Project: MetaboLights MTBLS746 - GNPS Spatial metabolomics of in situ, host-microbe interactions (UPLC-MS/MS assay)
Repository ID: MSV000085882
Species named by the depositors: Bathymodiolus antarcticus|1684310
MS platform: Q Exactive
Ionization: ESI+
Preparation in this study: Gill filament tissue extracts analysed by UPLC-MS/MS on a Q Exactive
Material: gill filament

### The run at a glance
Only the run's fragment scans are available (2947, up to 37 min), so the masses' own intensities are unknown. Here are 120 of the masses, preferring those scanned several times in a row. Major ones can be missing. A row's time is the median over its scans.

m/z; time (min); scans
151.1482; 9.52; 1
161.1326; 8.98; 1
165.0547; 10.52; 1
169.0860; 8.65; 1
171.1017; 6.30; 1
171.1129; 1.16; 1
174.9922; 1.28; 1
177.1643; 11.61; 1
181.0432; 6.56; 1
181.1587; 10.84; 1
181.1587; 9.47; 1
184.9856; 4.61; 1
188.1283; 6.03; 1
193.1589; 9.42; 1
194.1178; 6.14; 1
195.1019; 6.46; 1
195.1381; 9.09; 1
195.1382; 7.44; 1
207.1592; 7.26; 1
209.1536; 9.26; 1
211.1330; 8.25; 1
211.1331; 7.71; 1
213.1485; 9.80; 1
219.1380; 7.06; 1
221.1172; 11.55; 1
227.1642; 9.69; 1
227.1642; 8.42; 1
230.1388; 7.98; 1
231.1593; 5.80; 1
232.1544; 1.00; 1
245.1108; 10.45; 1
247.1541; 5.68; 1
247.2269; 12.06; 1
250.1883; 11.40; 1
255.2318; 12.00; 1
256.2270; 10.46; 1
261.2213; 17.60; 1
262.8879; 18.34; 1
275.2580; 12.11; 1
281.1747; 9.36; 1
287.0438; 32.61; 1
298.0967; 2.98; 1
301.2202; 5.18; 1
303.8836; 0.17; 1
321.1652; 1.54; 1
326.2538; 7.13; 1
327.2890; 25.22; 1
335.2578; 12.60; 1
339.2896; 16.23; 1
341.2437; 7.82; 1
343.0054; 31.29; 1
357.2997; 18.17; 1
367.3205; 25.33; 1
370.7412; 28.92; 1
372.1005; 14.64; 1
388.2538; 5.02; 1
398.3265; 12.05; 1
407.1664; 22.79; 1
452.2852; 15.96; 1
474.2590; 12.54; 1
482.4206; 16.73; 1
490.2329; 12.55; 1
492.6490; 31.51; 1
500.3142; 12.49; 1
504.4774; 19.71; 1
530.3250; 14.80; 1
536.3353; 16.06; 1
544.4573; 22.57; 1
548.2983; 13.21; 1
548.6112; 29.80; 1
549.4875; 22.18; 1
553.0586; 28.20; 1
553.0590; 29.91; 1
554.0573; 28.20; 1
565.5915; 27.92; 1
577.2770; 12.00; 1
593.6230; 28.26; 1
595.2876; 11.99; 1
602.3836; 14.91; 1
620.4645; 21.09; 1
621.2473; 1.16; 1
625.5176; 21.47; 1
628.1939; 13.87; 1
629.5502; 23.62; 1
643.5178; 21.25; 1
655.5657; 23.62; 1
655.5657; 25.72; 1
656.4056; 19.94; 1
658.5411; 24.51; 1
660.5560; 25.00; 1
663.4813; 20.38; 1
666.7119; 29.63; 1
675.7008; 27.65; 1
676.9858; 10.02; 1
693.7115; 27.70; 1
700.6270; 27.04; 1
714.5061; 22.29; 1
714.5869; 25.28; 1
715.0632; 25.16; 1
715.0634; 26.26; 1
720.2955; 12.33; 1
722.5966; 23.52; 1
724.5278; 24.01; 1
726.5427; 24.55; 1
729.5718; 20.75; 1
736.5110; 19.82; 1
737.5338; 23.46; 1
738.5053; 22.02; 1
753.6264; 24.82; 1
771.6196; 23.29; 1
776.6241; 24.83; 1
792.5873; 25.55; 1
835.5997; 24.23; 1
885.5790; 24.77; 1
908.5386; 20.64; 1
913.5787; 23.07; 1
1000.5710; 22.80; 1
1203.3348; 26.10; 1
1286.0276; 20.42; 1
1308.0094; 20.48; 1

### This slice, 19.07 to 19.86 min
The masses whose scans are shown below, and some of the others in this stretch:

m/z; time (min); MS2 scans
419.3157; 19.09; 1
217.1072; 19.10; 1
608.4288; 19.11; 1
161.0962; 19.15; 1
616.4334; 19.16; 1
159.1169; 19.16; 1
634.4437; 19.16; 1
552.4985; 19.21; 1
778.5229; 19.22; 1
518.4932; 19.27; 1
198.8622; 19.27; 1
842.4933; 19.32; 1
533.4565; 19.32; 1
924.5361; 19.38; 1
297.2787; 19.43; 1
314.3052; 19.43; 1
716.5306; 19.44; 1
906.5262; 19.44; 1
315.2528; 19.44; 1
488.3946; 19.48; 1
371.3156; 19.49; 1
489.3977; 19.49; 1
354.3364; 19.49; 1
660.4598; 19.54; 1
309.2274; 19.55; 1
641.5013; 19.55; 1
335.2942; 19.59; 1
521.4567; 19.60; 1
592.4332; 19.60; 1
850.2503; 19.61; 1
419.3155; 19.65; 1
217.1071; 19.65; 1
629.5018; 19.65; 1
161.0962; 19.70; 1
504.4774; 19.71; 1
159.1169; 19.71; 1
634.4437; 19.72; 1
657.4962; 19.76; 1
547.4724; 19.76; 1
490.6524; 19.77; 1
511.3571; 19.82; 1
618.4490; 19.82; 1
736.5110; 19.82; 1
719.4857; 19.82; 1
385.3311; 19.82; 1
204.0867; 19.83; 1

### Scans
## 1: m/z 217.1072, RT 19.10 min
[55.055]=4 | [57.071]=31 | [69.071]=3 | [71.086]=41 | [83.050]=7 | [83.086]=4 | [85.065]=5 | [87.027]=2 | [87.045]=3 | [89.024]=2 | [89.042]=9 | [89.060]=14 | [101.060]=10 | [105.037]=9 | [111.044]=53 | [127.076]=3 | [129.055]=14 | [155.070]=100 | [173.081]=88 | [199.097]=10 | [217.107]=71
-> Ion formula C10H17O5+; adduct and structure open. Confidence 0.99.
Peak formulas, by exact mass: m/z 55.055 C4H7+; m/z 57.071 C4H9+; m/z 71.086 C5H11+; m/z 83.050 C5H7O+; m/z 85.065 C5H9O+; m/z 89.060 C4H9O2+; m/z 101.060 C5H9O2+; m/z 111.044 C6H7O2+; m/z 129.055 C6H9O3+ (loss of C4H8O2); m/z 155.070 C8H11O3+ (loss of C2H6O2); m/z 173.081 C8H13O4+ (loss of C2H4O); m/z 199.097 C10H15O4+ (loss of H2O); m/z 217.107 C10H17O5+ precursor

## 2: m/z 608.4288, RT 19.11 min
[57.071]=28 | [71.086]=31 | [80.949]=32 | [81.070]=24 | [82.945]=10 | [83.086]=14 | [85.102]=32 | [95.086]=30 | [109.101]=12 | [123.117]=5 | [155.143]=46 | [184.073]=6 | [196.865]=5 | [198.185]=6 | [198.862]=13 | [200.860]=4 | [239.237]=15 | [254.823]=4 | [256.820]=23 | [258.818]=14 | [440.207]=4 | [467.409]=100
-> Ion formula C31H63NO8P+; adduct and structure open. Confidence 1.00. Likely class: Glycerophospholipids.
Peak formulas, by exact mass: m/z 57.071 C4H9+; m/z 71.086 C5H11+; m/z 81.070 C6H9+; m/z 83.086 C6H11+; m/z 85.102 C6H13+; m/z 95.086 C7H11+; m/z 109.101 C8H13+; m/z 123.117 C9H15+; m/z 155.143 C10H19O+; m/z 184.073 C5H15NO4P+; m/z 198.185 C12H24NO+; m/z 467.409 C29H55O4+

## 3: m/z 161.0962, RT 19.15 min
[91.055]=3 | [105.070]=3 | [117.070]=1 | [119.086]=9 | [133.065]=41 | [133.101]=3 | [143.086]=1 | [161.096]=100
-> Ion formula C11H13O+; adduct and structure open. Confidence 1.00.
Peak formulas, by exact mass: m/z 91.055 C7H7+ (loss of C4H6O); m/z 105.070 C8H9+ (loss of C3H4O); m/z 119.086 C9H11+ (loss of C2H2O); m/z 133.065 C9H9O+ (loss of C2H4); m/z 133.101 C10H13+ (loss of CO); m/z 161.096 C11H13O+ precursor

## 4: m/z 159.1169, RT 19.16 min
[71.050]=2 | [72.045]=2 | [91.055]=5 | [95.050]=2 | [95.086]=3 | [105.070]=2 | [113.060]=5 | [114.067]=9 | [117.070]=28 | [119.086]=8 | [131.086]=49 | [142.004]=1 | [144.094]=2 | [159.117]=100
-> Ion formula C12H15+; adduct and structure open. Confidence 0.97.
Peak formulas, by exact mass: m/z 91.055 C7H7+ (loss of C5H8); m/z 95.086 C7H11+ (loss of C5H4); m/z 105.070 C8H9+ (loss of C4H6); m/z 117.070 C9H9+ (loss of C3H6); m/z 119.086 C9H11+ (loss of C3H4); m/z 131.086 C10H11+ (loss of C2H4); m/z 159.117 C12H15+ precursor

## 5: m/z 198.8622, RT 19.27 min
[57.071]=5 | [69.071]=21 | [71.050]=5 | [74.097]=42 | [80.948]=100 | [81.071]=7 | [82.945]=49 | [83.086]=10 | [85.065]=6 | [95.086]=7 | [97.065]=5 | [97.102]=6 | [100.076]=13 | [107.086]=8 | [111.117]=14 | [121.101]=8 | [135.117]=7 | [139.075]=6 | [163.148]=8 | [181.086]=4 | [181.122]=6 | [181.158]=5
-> No annotation.

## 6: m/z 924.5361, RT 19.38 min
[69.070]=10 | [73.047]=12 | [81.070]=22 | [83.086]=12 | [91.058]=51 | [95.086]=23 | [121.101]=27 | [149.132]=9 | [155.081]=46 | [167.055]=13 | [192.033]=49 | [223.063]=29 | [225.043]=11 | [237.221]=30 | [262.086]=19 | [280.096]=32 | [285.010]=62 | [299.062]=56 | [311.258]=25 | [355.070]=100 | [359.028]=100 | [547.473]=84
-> Fragments with one fitting formula: 149.132 C11H17+, 121.101 C9H13+, 95.086 C7H11+, 83.086 C6H11+, 81.070 C6H9+, 69.070 C5H9+.

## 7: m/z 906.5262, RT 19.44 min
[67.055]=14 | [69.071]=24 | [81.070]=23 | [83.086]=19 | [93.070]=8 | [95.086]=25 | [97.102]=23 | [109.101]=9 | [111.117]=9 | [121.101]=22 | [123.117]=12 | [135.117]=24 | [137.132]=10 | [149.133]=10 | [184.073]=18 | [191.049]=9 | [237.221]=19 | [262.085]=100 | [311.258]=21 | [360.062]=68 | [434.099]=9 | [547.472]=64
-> Tentatively COC(=O)CC(CCCCCCCCCCCC(CCCCCC(C)OC1OC(CO)C(O)C(O)C1O)OC1OC(CO)C(O)C(O)C1O)OC1OC(CO)C(O)C(O)C1O or a related isomer (C41H76O20, [M+NH4]+). Confidence 0.56.
Structure candidates for C41H76O20 [M+NH4]+, most likely first: COC(=O)CC(CCCCCCCCCCCC(CCCCCC(C)OC1OC(CO)C(O)C(O)C1O)OC1OC(CO)C(O)C(O)C1O)OC1OC(CO)C(O)C(O)C1O: 0.45; other: 0.55
Peak formulas, by exact mass: m/z 67.055 C5H7+; m/z 69.071 C5H9+; m/z 81.070 C6H9+; m/z 83.086 C6H11+; m/z 93.070 C7H9+; m/z 95.086 C7H11+; m/z 97.102 C7H13+; m/z 109.101 C8H13+; m/z 111.117 C8H15+; m/z 121.101 C9H13+; m/z 123.117 C9H15+; m/z 135.117 C10H15+; m/z 137.132 C10H17+; m/z 149.133 C11H17+; m/z 262.085 C14H14O5+•

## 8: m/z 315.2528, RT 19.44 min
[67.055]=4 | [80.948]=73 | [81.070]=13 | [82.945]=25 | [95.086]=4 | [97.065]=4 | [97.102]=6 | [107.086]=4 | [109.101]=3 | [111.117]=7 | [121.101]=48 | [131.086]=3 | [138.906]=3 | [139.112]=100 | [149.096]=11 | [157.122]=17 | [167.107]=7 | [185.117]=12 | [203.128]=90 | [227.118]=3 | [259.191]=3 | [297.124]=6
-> C18H35O4+; most likely C18H34O4 as [M+H]+. No structure assigned. Confidence 1.00.
Structure candidates for C18H34O4 [M+H]+, most likely first: Dibutyl sebacate, CCCCOC(=O)CCCCCCCCC(=O)OCCCC: 0.28; bis(2-methylpropyl) decanedioate, CC(C)COC(=O)CCCCCCCCC(=O)OCC(C)C: 0.06; 1-O-butyl 10-O-(2-methylpropyl) decanedioate, CCCCOC(=O)CCCCCCCCC(=O)OCC(C)C: 0.03; other: 0.63
Peak formulas, by exact mass: m/z 81.070 C6H9+; m/z 97.065 C6H9O+; m/z 97.102 C7H13+; m/z 111.117 C8H15+; m/z 121.101 C9H13+; m/z 139.112 C9H15O+; m/z 149.096 C10H13O+; m/z 157.122 C9H17O2+; m/z 167.107 C10H15O2+; m/z 185.117 C10H17O3+; m/z 203.128 C10H19O4+

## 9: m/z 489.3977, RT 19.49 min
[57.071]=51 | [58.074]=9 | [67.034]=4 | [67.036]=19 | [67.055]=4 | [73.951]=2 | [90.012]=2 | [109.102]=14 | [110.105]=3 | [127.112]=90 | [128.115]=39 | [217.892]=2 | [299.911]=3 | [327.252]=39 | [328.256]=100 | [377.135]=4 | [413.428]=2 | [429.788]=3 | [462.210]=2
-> Ion formula C27H54NO6+; adduct and structure open. What was isolated is the M+1 isotope of that ion.

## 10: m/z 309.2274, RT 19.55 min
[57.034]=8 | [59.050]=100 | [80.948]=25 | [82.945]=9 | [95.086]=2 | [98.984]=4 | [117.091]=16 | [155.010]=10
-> C15H33O6+; most likely C15H32O6 as [M+H]+. No structure assigned. Confidence 0.92. Likely class: Organooxygen compounds.
Peak formulas, by exact mass: m/z 57.034 C3H5O+; m/z 59.050 C3H7O+; m/z 117.091 C6H13O2+

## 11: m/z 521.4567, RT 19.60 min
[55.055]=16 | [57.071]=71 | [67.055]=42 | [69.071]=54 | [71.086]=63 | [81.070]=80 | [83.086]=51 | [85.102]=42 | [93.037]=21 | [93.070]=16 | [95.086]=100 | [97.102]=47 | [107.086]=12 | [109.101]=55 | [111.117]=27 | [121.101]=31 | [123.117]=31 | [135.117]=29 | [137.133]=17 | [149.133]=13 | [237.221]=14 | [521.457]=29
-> Ion formula C33H61O4+; adduct and structure open. Confidence 0.99. Likely class: Glycerolipids.
Peak formulas, by exact mass: m/z 55.055 C4H7+; m/z 57.071 C4H9+; m/z 67.055 C5H7+; m/z 69.071 C5H9+; m/z 71.086 C5H11+; m/z 81.070 C6H9+; m/z 83.086 C6H11+; m/z 85.102 C6H13+; m/z 93.070 C7H9+; m/z 95.086 C7H11+; m/z 97.102 C7H13+; m/z 107.086 C8H11+; m/z 109.101 C8H13+; m/z 111.117 C8H15+; m/z 121.101 C9H13+; m/z 123.117 C9H15+; m/z 135.117 C10H15+; m/z 137.133 C10H17+; m/z 149.133 C11H17+; m/z 237.221 C16H29O+; m/z 521.457 C33H61O4+ precursor

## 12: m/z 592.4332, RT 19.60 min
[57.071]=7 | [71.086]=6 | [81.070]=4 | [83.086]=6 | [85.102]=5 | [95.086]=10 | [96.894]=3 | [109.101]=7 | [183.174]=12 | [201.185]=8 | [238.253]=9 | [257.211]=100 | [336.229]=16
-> Ion formula C31H63NO7P+; adduct and structure open. Confidence 1.00. Likely class: Glycerophospholipids.
Peak formulas, by exact mass: m/z 57.071 C4H9+; m/z 71.086 C5H11+; m/z 83.086 C6H11+; m/z 85.102 C6H13+; m/z 95.086 C7H11+; m/z 109.101 C8H13+; m/z 183.174 C12H23O+; m/z 201.185 C12H25O2+; m/z 257.211 C15H29O3+

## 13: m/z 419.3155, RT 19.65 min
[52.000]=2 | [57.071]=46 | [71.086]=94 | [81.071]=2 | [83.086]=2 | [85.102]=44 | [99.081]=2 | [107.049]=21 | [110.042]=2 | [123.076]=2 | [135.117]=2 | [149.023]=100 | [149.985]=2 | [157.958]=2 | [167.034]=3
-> Formula only (level 4): ion C26H43O4+; adduct uncertain.
Peak formulas, by exact mass: m/z 57.071 C4H9+; m/z 71.086 C5H11+; m/z 85.102 C6H13+; m/z 107.049 C7H7O+; m/z 149.023 C8H5O3+

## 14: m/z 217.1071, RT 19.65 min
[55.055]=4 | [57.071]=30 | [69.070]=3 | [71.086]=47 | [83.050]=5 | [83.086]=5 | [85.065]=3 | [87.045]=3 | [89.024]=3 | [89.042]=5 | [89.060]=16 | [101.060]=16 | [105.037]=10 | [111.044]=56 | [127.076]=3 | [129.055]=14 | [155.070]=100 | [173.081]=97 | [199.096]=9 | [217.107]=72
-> Ion formula C10H17O5+; adduct and structure open. Confidence 0.99.
Peak formulas, by exact mass: m/z 55.055 C4H7+; m/z 57.071 C4H9+; m/z 71.086 C5H11+; m/z 83.050 C5H7O+; m/z 83.086 C6H11+; m/z 89.060 C4H9O2+; m/z 101.060 C5H9O2+; m/z 111.044 C6H7O2+; m/z 129.055 C6H9O3+ (loss of C4H8O2); m/z 155.070 C8H11O3+ (loss of C2H6O2); m/z 173.081 C8H13O4+ (loss of C2H4O); m/z 199.096 C10H15O4+ (loss of H2O); m/z 217.107 C10H17O5+ precursor

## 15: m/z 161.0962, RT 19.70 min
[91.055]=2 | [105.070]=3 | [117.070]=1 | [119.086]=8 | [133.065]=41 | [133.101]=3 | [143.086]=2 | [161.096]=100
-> Ion formula C11H13O+; adduct and structure open. Confidence 1.00.
Peak formulas, by exact mass: m/z 91.055 C7H7+ (loss of C4H6O); m/z 105.070 C8H9+ (loss of C3H4O); m/z 119.086 C9H11+ (loss of C2H2O); m/z 133.065 C9H9O+ (loss of C2H4); m/z 133.101 C10H13+ (loss of CO); m/z 143.086 C11H11+ (loss of H2O); m/z 161.096 C11H13O+ precursor

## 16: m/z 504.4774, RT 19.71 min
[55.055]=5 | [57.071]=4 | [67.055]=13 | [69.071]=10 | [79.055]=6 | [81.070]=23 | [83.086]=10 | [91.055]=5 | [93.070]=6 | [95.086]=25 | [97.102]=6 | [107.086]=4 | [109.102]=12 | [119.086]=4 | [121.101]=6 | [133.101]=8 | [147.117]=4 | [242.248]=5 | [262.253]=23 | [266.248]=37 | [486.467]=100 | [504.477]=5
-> Ion formula C33H62NO2+; adduct and structure open. Confidence 0.99.
Peak formulas, by exact mass: m/z 55.055 C4H7+; m/z 57.071 C4H9+; m/z 67.055 C5H7+; m/z 69.071 C5H9+; m/z 79.055 C6H7+; m/z 81.070 C6H9+; m/z 83.086 C6H11+; m/z 91.055 C7H7+; m/z 93.070 C7H9+; m/z 95.086 C7H11+; m/z 97.102 C7H13+; m/z 107.086 C8H11+; m/z 109.102 C8H13+; m/z 119.086 C9H11+; m/z 121.101 C9H13+; m/z 133.101 C10H13+; m/z 147.117 C11H15+; m/z 242.248 C15H32NO+; m/z 262.253 C18H32N+; m/z 266.248 C17H32NO+; m/z 486.467 C33H60NO+ (loss of H2O); m/z 504.477 C33H62NO2+ precursor

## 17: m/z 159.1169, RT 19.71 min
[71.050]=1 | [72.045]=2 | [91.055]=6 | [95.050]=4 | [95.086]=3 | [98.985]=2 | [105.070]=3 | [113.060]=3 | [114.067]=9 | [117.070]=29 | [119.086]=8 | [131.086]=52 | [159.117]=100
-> Ion formula C12H15+; adduct and structure open. Confidence 0.97.
Peak formulas, by exact mass: m/z 91.055 C7H7+ (loss of C5H8); m/z 95.086 C7H11+ (loss of C5H4); m/z 105.070 C8H9+ (loss of C4H6); m/z 117.070 C9H9+ (loss of C3H6); m/z 119.086 C9H11+ (loss of C3H4); m/z 131.086 C10H11+ (loss of C2H4); m/z 159.117 C12H15+ precursor

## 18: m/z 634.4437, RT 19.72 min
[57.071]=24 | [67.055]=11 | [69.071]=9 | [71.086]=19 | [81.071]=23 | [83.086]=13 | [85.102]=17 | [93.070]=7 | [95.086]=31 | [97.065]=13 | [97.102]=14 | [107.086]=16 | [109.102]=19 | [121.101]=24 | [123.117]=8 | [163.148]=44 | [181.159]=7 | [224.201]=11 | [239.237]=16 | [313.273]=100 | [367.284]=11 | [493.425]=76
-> [M+H]+ of PE 28:1, C33H64NO8P (rule-based lipid annotation). Only the total of carbons and double bonds is known.
Peak formulas, by exact mass: m/z 57.071 C4H9+; m/z 67.055 C5H7+; m/z 69.071 C5H9+; m/z 71.086 C5H11+; m/z 81.071 C6H9+; m/z 83.086 C6H11+; m/z 85.102 C6H13+; m/z 93.070 C7H9+; m/z 95.086 C7H11+; m/z 97.065 C6H9O+; m/z 97.102 C7H13+; m/z 107.086 C8H11+; m/z 109.102 C8H13+; m/z 121.101 C9H13+; m/z 123.117 C9H15+; m/z 163.148 C12H19+; m/z 181.159 C12H21O+; m/z 493.425 C31H57O4+

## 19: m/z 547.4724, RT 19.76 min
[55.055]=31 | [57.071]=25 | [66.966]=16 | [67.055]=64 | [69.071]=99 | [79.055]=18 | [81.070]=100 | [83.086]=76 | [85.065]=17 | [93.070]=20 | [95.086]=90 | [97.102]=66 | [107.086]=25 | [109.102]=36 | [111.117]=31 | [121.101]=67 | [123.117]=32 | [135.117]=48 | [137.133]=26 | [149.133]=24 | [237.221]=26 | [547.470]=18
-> Ion formula C35H63O4+; adduct and structure open. Confidence 0.99. Likely class: Glycerolipids.
Peak formulas, by exact mass: m/z 55.055 C4H7+; m/z 57.071 C4H9+; m/z 67.055 C5H7+; m/z 69.071 C5H9+; m/z 79.055 C6H7+; m/z 81.070 C6H9+; m/z 83.086 C6H11+; m/z 85.065 C5H9O+; m/z 93.070 C7H9+; m/z 95.086 C7H11+; m/z 97.102 C7H13+; m/z 107.086 C8H11+; m/z 109.102 C8H13+; m/z 111.117 C8H15+; m/z 121.101 C9H13+; m/z 123.117 C9H15+; m/z 135.117 C10H15+; m/z 137.133 C10H17+; m/z 149.133 C11H17+; m/z 237.221 C16H29O+; m/z 547.470 C35H63O4+ precursor

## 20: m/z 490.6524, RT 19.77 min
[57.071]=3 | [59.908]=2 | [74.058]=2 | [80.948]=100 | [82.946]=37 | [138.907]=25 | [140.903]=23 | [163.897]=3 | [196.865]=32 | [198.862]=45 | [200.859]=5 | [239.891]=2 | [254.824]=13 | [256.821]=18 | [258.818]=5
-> Likely inorganic or metal-containing ion. Confidence 0.80.

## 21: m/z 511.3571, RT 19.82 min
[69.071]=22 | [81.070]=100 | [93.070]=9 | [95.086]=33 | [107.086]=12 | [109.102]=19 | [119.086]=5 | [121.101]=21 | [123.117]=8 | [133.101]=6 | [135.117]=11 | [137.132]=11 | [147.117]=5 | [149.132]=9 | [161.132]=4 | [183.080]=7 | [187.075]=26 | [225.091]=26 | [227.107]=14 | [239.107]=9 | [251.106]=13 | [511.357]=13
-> Level 3: related to the [M+H-H2O]+ ion of a known compound, CC(=O)c1ccc(C#CC2(O)CCC3(C)C(CCC4C3CCC3(C)C(C(C)=O)CCC43)C2)cc1, with +C5H8 (+68.0626 Da). Ion formula C36H47O2+. The link is tentative.
Peak formulas, by exact mass: m/z 69.071 C5H9+; m/z 81.070 C6H9+; m/z 93.070 C7H9+; m/z 95.086 C7H11+; m/z 107.086 C8H11+; m/z 109.102 C8H13+; m/z 119.086 C9H11+; m/z 121.101 C9H13+; m/z 123.117 C9H15+; m/z 133.101 C10H13+; m/z 135.117 C10H15+; m/z 137.132 C10H17+; m/z 147.117 C11H15+; m/z 149.132 C11H17+; m/z 161.132 C12H17+; m/z 183.080 C13H11O+; m/z 187.075 C12H11O2+; m/z 225.091 C15H13O2+; m/z 227.107 C15H15O2+; m/z 239.107 C16H15O2+; m/z 251.106 C17H15O2+; m/z 511.357 C36H47O2+ precursor

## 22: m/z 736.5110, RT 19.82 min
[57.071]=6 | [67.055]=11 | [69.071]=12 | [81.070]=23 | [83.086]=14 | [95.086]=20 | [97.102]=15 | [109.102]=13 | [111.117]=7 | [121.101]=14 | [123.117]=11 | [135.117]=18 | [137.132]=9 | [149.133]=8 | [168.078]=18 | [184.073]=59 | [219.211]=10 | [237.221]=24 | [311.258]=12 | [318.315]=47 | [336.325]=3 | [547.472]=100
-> Tentative composition C38H75NO10P+. Another ion of the same compound would help confirm this. Confidence 0.79.
Peak formulas, by exact mass: m/z 57.071 C4H9+; m/z 67.055 C5H7+; m/z 69.071 C5H9+; m/z 81.070 C6H9+; m/z 83.086 C6H11+; m/z 95.086 C7H11+; m/z 97.102 C7H13+; m/z 109.102 C8H13+; m/z 111.117 C8H15+; m/z 121.101 C9H13+; m/z 123.117 C9H15+; m/z 135.117 C10H15+; m/z 137.132 C10H17+; m/z 149.133 C11H17+; m/z 168.078 C5H15NO3P+; m/z 184.073 C5H15NO4P+; m/z 219.211 C16H27+; m/z 237.221 C16H29O+; m/z 318.315 C22H40N+; m/z 547.472 C35H63O4+

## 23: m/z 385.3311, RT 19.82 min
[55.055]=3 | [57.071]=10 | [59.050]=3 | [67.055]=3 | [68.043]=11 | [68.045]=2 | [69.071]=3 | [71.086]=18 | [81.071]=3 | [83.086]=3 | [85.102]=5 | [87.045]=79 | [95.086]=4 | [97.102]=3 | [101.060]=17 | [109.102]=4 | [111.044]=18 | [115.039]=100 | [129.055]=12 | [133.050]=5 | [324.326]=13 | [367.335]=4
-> C23H45O4+; most likely C23H44O4 as [M+H]+. No structure assigned. Confidence 0.99. Likely class: Fatty Acyls.
Peak formulas, by exact mass: m/z 57.071 C4H9+; m/z 71.086 C5H11+; m/z 85.102 C6H13+; m/z 87.045 C4H7O2+; m/z 101.060 C5H9O2+; m/z 109.102 C8H13+; m/z 111.044 C6H7O2+; m/z 115.039 C5H7O3+; m/z 129.055 C6H9O3+; m/z 133.050 C5H9O4+

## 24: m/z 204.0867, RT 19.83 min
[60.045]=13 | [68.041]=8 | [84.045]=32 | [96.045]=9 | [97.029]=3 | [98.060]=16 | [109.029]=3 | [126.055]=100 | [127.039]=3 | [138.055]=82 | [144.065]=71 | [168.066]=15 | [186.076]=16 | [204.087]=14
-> Neutral formula C8H15NO6 ([M+H-H2O]+); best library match N-acetylglucosamine, SMILES CC(=O)NC1C(O)OC(CO)C(O)C1O. The isomer N-Acetyl-D-Mannosamine (CC(=O)NC(C=O)C(O)C(O)C(O)CO) fits about as well. (Organic oxygen compounds > Organooxygen compounds).
Peak formulas, by exact mass: m/z 60.045 C2H6NO+; m/z 84.045 C4H6NO+; m/z 96.045 C5H6NO+; m/z 97.029 C5H5O2+; m/z 98.060 C5H8NO+; m/z 109.029 C6H5O2+; m/z 126.055 C6H8NO2+ (loss of C2H6O3); m/z 127.039 C6H7O3+ (loss of C2H7NO2); m/z 138.055 C7H8NO2+; m/z 144.065 C6H10NO3+ (loss of C2H4O2); m/z 168.066 C8H10NO3+ (loss of 2 H2O); m/z 186.076 C8H12NO4+ (loss of H2O); m/z 204.087 C8H14NO5+ precursor

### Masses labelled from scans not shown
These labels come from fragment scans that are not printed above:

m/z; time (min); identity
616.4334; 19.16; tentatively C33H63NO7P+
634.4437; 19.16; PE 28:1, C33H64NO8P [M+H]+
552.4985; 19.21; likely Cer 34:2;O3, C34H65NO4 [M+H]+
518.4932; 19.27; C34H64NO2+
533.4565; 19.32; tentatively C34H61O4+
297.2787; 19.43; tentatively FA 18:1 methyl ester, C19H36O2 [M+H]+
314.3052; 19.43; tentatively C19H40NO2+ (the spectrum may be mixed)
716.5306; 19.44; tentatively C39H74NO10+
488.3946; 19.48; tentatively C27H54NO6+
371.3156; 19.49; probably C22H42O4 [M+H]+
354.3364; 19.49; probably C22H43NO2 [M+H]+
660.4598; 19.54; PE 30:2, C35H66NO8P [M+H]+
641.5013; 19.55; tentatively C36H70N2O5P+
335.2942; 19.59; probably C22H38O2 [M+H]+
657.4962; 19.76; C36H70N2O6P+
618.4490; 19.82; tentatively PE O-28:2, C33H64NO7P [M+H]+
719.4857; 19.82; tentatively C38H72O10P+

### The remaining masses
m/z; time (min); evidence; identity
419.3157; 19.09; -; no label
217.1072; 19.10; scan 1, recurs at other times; C10H17O5+ (perhaps background, or a peak's tail)
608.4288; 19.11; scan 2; C31H63NO8P+
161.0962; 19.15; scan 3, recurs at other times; C11H13O+ (perhaps background, or a peak's tail)
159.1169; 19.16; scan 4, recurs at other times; C12H15+ (perhaps background, or a peak's tail)
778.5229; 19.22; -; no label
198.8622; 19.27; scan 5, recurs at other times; no label (perhaps background, or a peak's tail)
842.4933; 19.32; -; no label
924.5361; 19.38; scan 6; no label
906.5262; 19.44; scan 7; tentatively COC(=O)CC(CCCCCCCCCCCC(CCCCCC(C)OC1OC(CO)C(O)C(O)C1O)OC1OC(CO)C(O)C(O)C1O)OC1OC(CO)C(O)C(O)C1O or an isomer, C41H76O20 [M+NH4]+
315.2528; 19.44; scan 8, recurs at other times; probably C18H34O4 [M+H]+ (perhaps background, or a peak's tail)
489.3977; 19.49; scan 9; perhaps an isotope peak of C27H54NO6+
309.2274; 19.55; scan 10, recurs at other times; probably C15H32O6 [M+H]+ (perhaps background, or a peak's tail)
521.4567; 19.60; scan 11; C33H61O4+
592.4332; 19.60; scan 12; C31H63NO7P+
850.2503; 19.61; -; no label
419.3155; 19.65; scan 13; C26H43O4+
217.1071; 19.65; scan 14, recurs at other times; C10H17O5+ (perhaps background, or a peak's tail)
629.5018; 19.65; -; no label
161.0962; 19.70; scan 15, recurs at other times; C11H13O+ (perhaps background, or a peak's tail)
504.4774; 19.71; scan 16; C33H62NO2+
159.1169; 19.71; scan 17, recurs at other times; C12H15+ (perhaps background, or a peak's tail)
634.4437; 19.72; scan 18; PE 28:1, C33H64NO8P [M+H]+
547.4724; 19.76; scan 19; C35H63O4+
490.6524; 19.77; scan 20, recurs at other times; probably an inorganic or metal-containing ion (perhaps background, or a peak's tail)
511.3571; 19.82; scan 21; C36H47O2+
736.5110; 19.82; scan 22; tentatively C38H75NO10P+
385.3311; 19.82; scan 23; probably C23H44O4 [M+H]+
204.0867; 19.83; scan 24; putatively N-acetylglucosamine or an isomer, C8H15NO6 [M+H-H2O]+